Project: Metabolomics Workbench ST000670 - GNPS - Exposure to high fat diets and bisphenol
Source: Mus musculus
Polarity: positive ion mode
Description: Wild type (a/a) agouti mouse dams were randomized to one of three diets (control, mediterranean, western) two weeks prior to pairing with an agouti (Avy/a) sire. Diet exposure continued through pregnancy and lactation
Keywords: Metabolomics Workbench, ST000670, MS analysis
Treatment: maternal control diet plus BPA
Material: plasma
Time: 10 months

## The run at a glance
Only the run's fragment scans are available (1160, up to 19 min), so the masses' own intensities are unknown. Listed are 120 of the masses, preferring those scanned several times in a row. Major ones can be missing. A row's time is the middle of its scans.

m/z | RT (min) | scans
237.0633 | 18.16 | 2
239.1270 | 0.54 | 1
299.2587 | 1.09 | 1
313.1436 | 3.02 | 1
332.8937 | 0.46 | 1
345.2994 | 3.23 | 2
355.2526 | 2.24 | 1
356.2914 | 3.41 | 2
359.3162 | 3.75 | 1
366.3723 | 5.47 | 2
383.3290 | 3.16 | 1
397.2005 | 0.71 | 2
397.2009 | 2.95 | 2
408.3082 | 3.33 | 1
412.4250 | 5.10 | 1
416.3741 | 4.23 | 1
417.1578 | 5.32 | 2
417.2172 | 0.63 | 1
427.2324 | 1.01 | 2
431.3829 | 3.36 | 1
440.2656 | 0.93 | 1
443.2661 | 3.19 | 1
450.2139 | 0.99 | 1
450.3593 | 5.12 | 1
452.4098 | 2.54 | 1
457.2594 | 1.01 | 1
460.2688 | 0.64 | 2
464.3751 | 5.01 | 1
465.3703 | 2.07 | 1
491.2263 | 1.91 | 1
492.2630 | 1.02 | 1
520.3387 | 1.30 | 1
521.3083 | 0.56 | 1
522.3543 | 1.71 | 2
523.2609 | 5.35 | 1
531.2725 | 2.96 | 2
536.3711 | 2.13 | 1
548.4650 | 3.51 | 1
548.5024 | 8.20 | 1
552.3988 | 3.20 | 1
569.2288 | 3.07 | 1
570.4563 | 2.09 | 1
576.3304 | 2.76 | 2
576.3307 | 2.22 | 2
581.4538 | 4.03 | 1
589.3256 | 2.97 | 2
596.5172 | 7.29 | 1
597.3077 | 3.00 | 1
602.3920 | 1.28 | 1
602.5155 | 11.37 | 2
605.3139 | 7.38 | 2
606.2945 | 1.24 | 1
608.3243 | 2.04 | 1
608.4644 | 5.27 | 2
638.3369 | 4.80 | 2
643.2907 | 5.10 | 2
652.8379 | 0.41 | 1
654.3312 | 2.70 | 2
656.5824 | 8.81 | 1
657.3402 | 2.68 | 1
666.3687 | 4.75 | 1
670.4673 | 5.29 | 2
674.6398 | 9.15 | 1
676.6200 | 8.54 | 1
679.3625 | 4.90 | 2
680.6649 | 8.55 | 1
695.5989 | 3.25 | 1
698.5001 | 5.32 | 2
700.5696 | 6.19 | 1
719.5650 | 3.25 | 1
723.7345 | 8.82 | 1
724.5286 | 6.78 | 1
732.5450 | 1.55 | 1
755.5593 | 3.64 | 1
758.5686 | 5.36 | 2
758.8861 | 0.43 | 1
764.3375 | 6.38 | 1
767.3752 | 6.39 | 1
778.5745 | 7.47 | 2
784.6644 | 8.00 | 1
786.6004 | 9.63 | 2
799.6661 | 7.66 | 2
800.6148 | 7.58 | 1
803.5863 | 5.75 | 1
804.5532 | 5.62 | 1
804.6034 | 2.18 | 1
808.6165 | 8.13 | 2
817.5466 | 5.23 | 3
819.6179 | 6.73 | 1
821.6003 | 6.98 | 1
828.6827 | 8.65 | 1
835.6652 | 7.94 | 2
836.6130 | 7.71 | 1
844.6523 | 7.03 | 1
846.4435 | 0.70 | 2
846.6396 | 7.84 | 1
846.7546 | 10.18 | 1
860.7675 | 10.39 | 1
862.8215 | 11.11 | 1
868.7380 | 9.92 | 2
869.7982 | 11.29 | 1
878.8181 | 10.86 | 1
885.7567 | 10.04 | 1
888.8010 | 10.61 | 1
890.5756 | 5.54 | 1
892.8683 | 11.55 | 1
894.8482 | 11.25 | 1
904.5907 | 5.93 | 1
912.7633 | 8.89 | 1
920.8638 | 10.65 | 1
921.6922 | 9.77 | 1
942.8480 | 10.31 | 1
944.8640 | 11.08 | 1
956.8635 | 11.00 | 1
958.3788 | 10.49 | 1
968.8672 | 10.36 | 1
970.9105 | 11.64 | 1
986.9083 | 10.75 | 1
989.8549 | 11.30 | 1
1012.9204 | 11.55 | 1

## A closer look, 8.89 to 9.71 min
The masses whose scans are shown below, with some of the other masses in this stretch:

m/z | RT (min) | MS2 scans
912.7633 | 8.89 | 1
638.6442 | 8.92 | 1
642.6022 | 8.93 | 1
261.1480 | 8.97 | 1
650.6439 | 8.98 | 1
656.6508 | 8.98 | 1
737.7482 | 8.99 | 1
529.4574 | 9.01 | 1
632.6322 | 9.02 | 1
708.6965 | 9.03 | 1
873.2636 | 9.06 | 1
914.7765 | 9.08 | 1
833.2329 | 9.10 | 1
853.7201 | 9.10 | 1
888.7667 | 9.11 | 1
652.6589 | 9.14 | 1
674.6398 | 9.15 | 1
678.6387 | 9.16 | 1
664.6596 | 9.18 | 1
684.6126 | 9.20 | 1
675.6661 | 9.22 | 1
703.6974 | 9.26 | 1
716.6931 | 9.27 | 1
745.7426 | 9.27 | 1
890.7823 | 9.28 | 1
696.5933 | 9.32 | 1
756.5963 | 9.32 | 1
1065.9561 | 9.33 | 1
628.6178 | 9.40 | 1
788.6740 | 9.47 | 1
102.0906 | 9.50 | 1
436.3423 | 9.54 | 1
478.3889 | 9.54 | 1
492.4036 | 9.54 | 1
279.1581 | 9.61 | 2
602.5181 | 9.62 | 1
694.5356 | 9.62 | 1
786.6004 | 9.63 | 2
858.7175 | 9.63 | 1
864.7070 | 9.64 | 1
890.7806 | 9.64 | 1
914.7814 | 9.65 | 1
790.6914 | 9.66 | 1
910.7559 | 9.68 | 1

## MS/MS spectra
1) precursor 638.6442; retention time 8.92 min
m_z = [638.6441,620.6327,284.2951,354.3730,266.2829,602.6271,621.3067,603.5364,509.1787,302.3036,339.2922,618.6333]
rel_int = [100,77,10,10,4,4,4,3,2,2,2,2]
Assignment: Probably Cer 41:0;O2, C41H83NO3, as [M+H]+. Confidence 0.81.
Peaks:
266.2829: C18H36N+
284.2951: C18H38NO+
354.3730: C23H48NO+
602.6271: C41H80NO+ (loss of 2 H2O)
620.6327: C41H82NO2+ (loss of H2O)
638.6441: C41H84NO3+ (precursor)

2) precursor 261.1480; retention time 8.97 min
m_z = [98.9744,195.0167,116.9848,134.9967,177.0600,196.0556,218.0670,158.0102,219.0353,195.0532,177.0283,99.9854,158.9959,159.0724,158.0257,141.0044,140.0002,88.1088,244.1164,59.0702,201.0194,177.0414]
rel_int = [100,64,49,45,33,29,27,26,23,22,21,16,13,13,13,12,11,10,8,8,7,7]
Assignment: Best ion formula, uncertain: C16H21O3+. This ion alone may not settle the call. Much of the strong signal is not assigned to this ion.

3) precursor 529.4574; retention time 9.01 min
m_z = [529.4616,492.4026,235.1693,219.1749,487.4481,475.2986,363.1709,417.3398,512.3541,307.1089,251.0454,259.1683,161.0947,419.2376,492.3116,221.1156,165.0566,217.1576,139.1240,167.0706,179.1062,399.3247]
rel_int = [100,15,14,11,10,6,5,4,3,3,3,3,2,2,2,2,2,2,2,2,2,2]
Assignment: Neutral losses: C2H2O to 487.4481. By mass alone: 139.1240 C8H15N2+. No formula scored well. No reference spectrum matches.

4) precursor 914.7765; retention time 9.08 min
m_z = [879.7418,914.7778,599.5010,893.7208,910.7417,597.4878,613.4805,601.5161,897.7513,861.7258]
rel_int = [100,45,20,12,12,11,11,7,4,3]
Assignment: Likely formula C57H100O7 ([M+NH4]+, ion C57H104NO7+). Confidence 0.95. Likely class: Glycerolipids.
Peaks:
597.4878: C39H65O4+
599.5010: C39H67O4+
601.5161: C39H69O4+
613.4805: C39H65O5+
879.7418: C57H99O6+ (loss of H2O + NH3)
914.7778: C57H104NO7+ (precursor)

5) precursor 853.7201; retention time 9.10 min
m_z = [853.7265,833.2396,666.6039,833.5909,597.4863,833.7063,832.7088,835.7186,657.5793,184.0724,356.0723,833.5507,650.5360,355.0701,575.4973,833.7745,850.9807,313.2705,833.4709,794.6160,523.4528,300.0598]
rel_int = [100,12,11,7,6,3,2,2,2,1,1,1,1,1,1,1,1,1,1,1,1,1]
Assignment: Best ion formula, uncertain: C55H97O6+. A better scan would help confirm this.

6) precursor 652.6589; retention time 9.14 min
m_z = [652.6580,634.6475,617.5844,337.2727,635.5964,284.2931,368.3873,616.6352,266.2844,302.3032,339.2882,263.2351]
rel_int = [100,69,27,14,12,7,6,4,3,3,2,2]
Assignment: A weak lead: Cer 42:0;O2, C42H85NO3, [M+H]+. Confidence 0.53.
Peaks:
266.2844: C18H36N+
284.2931: C18H38NO+
302.3032: C18H40NO2+
368.3873: C24H50NO+
616.6352: C42H82NO+ (loss of 2 H2O)
634.6475: C42H84NO2+ (loss of H2O)
652.6580: C42H86NO3+ (precursor)

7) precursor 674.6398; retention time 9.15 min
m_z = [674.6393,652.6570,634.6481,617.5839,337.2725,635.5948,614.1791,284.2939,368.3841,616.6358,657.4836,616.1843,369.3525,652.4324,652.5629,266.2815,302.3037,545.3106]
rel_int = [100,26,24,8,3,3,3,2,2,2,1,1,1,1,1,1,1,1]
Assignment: Elutes with scan 6, and the two masses fit one molecule, C42H85NO3, as [M+H]+ there and [M+Na]+ here. That would make the ion C42H85NNaO3+.

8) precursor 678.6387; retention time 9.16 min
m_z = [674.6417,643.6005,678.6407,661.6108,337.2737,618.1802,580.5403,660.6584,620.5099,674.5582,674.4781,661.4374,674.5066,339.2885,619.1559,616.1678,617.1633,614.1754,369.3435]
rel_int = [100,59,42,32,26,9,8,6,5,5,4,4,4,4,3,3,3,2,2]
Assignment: Composition C43H84NO4+; not identified further. Confidence 0.98. Likely class: Glycerolipids.
Peaks:
337.2737: C21H37O3+
580.5403: C40H70NO+
643.6005: C43H79O3+ (loss of H2O + NH3)
661.6108: C43H81O4+ (loss of NH3)
678.6407: C43H84NO4+ (precursor)

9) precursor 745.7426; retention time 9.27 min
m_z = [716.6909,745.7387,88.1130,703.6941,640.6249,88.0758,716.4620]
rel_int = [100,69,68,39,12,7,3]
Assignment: Neutral losses: C3H6 to 703.6941. By mass alone: 88.1130 C5H14N+, 88.0758 C4H10NO+. No formula scored well. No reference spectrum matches.

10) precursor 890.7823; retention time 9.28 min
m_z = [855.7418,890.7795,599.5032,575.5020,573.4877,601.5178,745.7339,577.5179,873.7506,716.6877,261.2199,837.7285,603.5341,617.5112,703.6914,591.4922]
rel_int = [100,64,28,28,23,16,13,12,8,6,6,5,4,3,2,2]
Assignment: Best ion formula, uncertain: C55H104NO7+.
Peaks:
261.2199: C18H29O+
573.4877: C37H65O4+
575.5020: C37H67O4+
577.5179: C37H69O4+
601.5178: C39H69O4+
716.6877: C47H90NO3+
837.7285: C55H97O5+ (loss of 2 H2O + NH3)
855.7418: C55H99O6+ (loss of H2O + NH3)
873.7506: C55H101O7+ (loss of NH3)
890.7795: C55H104NO7+ (precursor)

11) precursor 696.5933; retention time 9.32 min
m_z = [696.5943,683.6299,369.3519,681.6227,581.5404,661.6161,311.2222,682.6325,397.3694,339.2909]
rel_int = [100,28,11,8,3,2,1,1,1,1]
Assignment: Likely inorganic or metal-containing ion. Confidence 0.80.

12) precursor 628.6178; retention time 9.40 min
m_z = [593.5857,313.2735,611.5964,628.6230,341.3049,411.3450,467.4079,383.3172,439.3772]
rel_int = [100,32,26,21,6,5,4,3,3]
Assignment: Likely formula C39H78O4 ([M+NH4]+, ion C39H82NO4+). A better scan would help confirm this. Confidence 0.73.
Peaks:
313.2735: C19H37O3+
341.3049: C21H41O3+
593.5857: C39H77O3+ (loss of H2O + NH3)
611.5964: C39H79O4+ (loss of NH3)
628.6230: C39H82NO4+ (precursor)

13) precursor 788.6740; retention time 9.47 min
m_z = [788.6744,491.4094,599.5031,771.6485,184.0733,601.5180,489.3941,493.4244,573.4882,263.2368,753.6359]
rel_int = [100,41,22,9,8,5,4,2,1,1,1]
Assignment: triacylglycerol; TG 46:4; C49H86O6; [M+NH4]+.
Peaks:
489.3941: C31H53O4+
491.4094: C31H55O4+
493.4244: C31H57O4+
599.5031: C39H67O4+
601.5180: C39H69O4+
771.6485: C49H87O6+ (loss of NH3)
788.6744: C49H90NO6+ (precursor)

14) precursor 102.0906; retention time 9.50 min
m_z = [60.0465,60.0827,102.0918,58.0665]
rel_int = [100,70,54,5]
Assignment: Best ion formula, uncertain: C5H12NO+.

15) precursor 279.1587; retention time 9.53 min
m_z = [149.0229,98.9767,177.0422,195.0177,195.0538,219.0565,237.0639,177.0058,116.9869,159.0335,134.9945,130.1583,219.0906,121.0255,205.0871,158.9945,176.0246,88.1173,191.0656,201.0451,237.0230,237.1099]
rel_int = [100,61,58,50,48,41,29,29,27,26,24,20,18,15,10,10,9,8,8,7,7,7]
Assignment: Likely formula C16H22O4 ([M+H]+, ion C16H23O4+). Much of the strong signal is not assigned to this ion.

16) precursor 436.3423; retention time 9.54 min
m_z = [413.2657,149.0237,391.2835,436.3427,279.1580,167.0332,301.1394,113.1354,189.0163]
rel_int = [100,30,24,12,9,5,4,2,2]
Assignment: Composition C26H46NO4+; not identified further. A better scan would help confirm this. Much of the strong signal is not assigned to this ion.

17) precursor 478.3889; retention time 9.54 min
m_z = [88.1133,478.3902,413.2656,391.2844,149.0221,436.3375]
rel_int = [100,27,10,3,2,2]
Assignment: Best ion formula, uncertain: C29H52NO4+. A better scan would help confirm this. Confidence 0.83.
Peaks:
88.1133: C5H14N+
478.3902: C29H52NO4+ (precursor)

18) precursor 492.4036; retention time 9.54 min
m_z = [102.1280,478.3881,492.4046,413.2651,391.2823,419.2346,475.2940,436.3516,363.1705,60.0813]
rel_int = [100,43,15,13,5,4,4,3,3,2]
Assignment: Best ion formula, uncertain: C30H54NO4+. Confidence 0.50.
Peaks:
102.1280: C6H16N+
391.2823: C24H39O4+
478.3881: C29H52NO4+ (loss of CH2)
492.4046: C30H54NO4+ (precursor)

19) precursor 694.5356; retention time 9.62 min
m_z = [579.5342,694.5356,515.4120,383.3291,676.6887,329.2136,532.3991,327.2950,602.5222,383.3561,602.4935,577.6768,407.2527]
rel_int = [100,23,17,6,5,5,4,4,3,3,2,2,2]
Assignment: Composition C37H77NO8P+; not identified further.

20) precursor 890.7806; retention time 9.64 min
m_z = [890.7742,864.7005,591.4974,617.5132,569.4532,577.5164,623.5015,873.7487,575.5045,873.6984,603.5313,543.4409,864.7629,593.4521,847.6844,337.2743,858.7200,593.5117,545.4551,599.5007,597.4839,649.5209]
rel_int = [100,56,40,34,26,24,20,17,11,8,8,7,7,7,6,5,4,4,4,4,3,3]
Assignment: Composition C55H104NO7+; not identified further. Confidence 0.99. Likely class: Glycerolipids.
Peaks:
337.2743: C21H37O3+
545.4551: C35H61O4+
575.5045: C37H67O4+
577.5164: C37H69O4+
591.4974: C37H67O5+
593.5117: C37H69O5+
603.5313: C39H71O4+
617.5132: C39H69O5+
864.7629: C53H102NO7+ (loss of C2H2)
873.7487: C55H101O7+ (loss of NH3)
890.7742: C55H104NO7+ (precursor)

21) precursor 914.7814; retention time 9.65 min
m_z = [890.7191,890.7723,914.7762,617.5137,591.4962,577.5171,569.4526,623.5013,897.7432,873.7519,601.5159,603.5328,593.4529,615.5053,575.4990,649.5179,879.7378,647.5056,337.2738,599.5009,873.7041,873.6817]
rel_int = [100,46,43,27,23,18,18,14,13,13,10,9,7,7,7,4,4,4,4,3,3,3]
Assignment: Best ion formula, uncertain: C57H104NO7+. A better scan would help confirm this.

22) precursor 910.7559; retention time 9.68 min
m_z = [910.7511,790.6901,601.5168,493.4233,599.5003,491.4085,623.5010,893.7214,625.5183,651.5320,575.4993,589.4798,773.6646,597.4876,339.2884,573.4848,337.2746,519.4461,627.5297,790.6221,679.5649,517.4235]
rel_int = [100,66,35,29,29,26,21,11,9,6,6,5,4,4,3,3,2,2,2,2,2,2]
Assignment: Best ion formula, uncertain: C57H100NO7+. A better scan would help confirm this. Confidence 0.79.
Peaks:
339.2884: C21H39O3+
491.4085: C31H55O4+
493.4233: C31H57O4+
573.4848: C37H65O4+
575.4993: C37H67O4+
589.4798: C37H65O5+
597.4876: C39H65O4+
599.5003: C39H67O4+
601.5168: C39H69O4+
623.5010: C41H67O4+
625.5183: C41H69O4+
651.5320: C43H71O4+
773.6646: C49H89O6+
893.7214: C57H97O7+ (loss of NH3)
910.7511: C57H100NO7+ (precursor)

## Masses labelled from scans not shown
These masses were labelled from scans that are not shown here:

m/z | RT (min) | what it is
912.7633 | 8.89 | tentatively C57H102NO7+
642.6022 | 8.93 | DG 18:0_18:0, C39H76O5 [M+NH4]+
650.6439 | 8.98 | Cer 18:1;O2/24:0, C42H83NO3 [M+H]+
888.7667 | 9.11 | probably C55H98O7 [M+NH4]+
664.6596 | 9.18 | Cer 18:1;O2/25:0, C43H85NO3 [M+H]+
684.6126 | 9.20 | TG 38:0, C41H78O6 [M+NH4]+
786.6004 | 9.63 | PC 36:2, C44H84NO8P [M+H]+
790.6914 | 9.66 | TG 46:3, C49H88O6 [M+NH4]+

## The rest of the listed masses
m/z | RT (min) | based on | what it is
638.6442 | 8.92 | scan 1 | likely Cer 41:0;O2, C41H83NO3 [M+H]+
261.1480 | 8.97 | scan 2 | tentatively C16H21O3+ (the spectrum may be mixed)
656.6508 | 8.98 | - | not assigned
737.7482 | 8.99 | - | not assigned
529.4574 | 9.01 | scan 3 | not assigned
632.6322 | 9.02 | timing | probably [M+H-H2O]+ of the molecule that gives 650.6439 (Cer 18:1;O2/24:0)
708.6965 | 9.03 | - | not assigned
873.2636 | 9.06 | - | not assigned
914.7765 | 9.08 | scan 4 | probably C57H100O7 [M+NH4]+
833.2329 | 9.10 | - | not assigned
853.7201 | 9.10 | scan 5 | tentatively C55H97O6+
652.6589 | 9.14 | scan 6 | tentatively Cer 42:0;O2, C42H85NO3 [M+H]+
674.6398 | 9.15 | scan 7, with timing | probably [M+Na]+ of the molecule that gives 652.6589 (tentatively Cer 42:0;O2)
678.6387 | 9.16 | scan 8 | C43H84NO4+
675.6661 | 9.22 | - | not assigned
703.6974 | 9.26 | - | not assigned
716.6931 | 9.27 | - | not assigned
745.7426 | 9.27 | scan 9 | not assigned
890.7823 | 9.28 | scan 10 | tentatively C55H104NO7+
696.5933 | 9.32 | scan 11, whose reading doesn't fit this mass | not assigned
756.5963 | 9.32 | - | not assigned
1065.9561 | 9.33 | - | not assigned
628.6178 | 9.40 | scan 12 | probably C39H78O4 [M+NH4]+
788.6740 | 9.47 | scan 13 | TG 46:4, C49H86O6 [M+NH4]+
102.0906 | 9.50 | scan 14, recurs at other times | tentatively C5H12NO+ (perhaps background, or a peak's tail)
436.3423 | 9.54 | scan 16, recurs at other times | probably C26H46NO4+ (the spectrum may be mixed) (perhaps background, or a peak's tail)
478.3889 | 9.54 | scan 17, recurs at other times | tentatively C29H52NO4+ (perhaps background, or a peak's tail)
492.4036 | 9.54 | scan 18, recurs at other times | tentatively C30H54NO4+ (perhaps background, or a peak's tail)
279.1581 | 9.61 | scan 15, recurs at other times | probably C16H22O4 [M+H]+ (the spectrum may be mixed) (perhaps background, or a peak's tail)
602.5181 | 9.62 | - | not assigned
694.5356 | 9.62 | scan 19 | probably C37H77NO8P+
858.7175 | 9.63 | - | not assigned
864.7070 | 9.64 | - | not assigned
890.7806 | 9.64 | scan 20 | C55H104NO7+
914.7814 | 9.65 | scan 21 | tentatively C57H104NO7+
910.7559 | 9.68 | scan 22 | tentatively C57H100NO7+

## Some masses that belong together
- At 8.98 min, 2 masses probably come from one molecule, Cer 18:1;O2/24:0 (C42H83NO3): 650.6439 [M+H]+ and 632.6322 [M+H-H2O]+.
- At 9.14 min, 2 masses probably come from one molecule, tentatively Cer 42:0;O2 (C42H85NO3): 652.6589 [M+H]+ and 674.6398 [M+Na]+.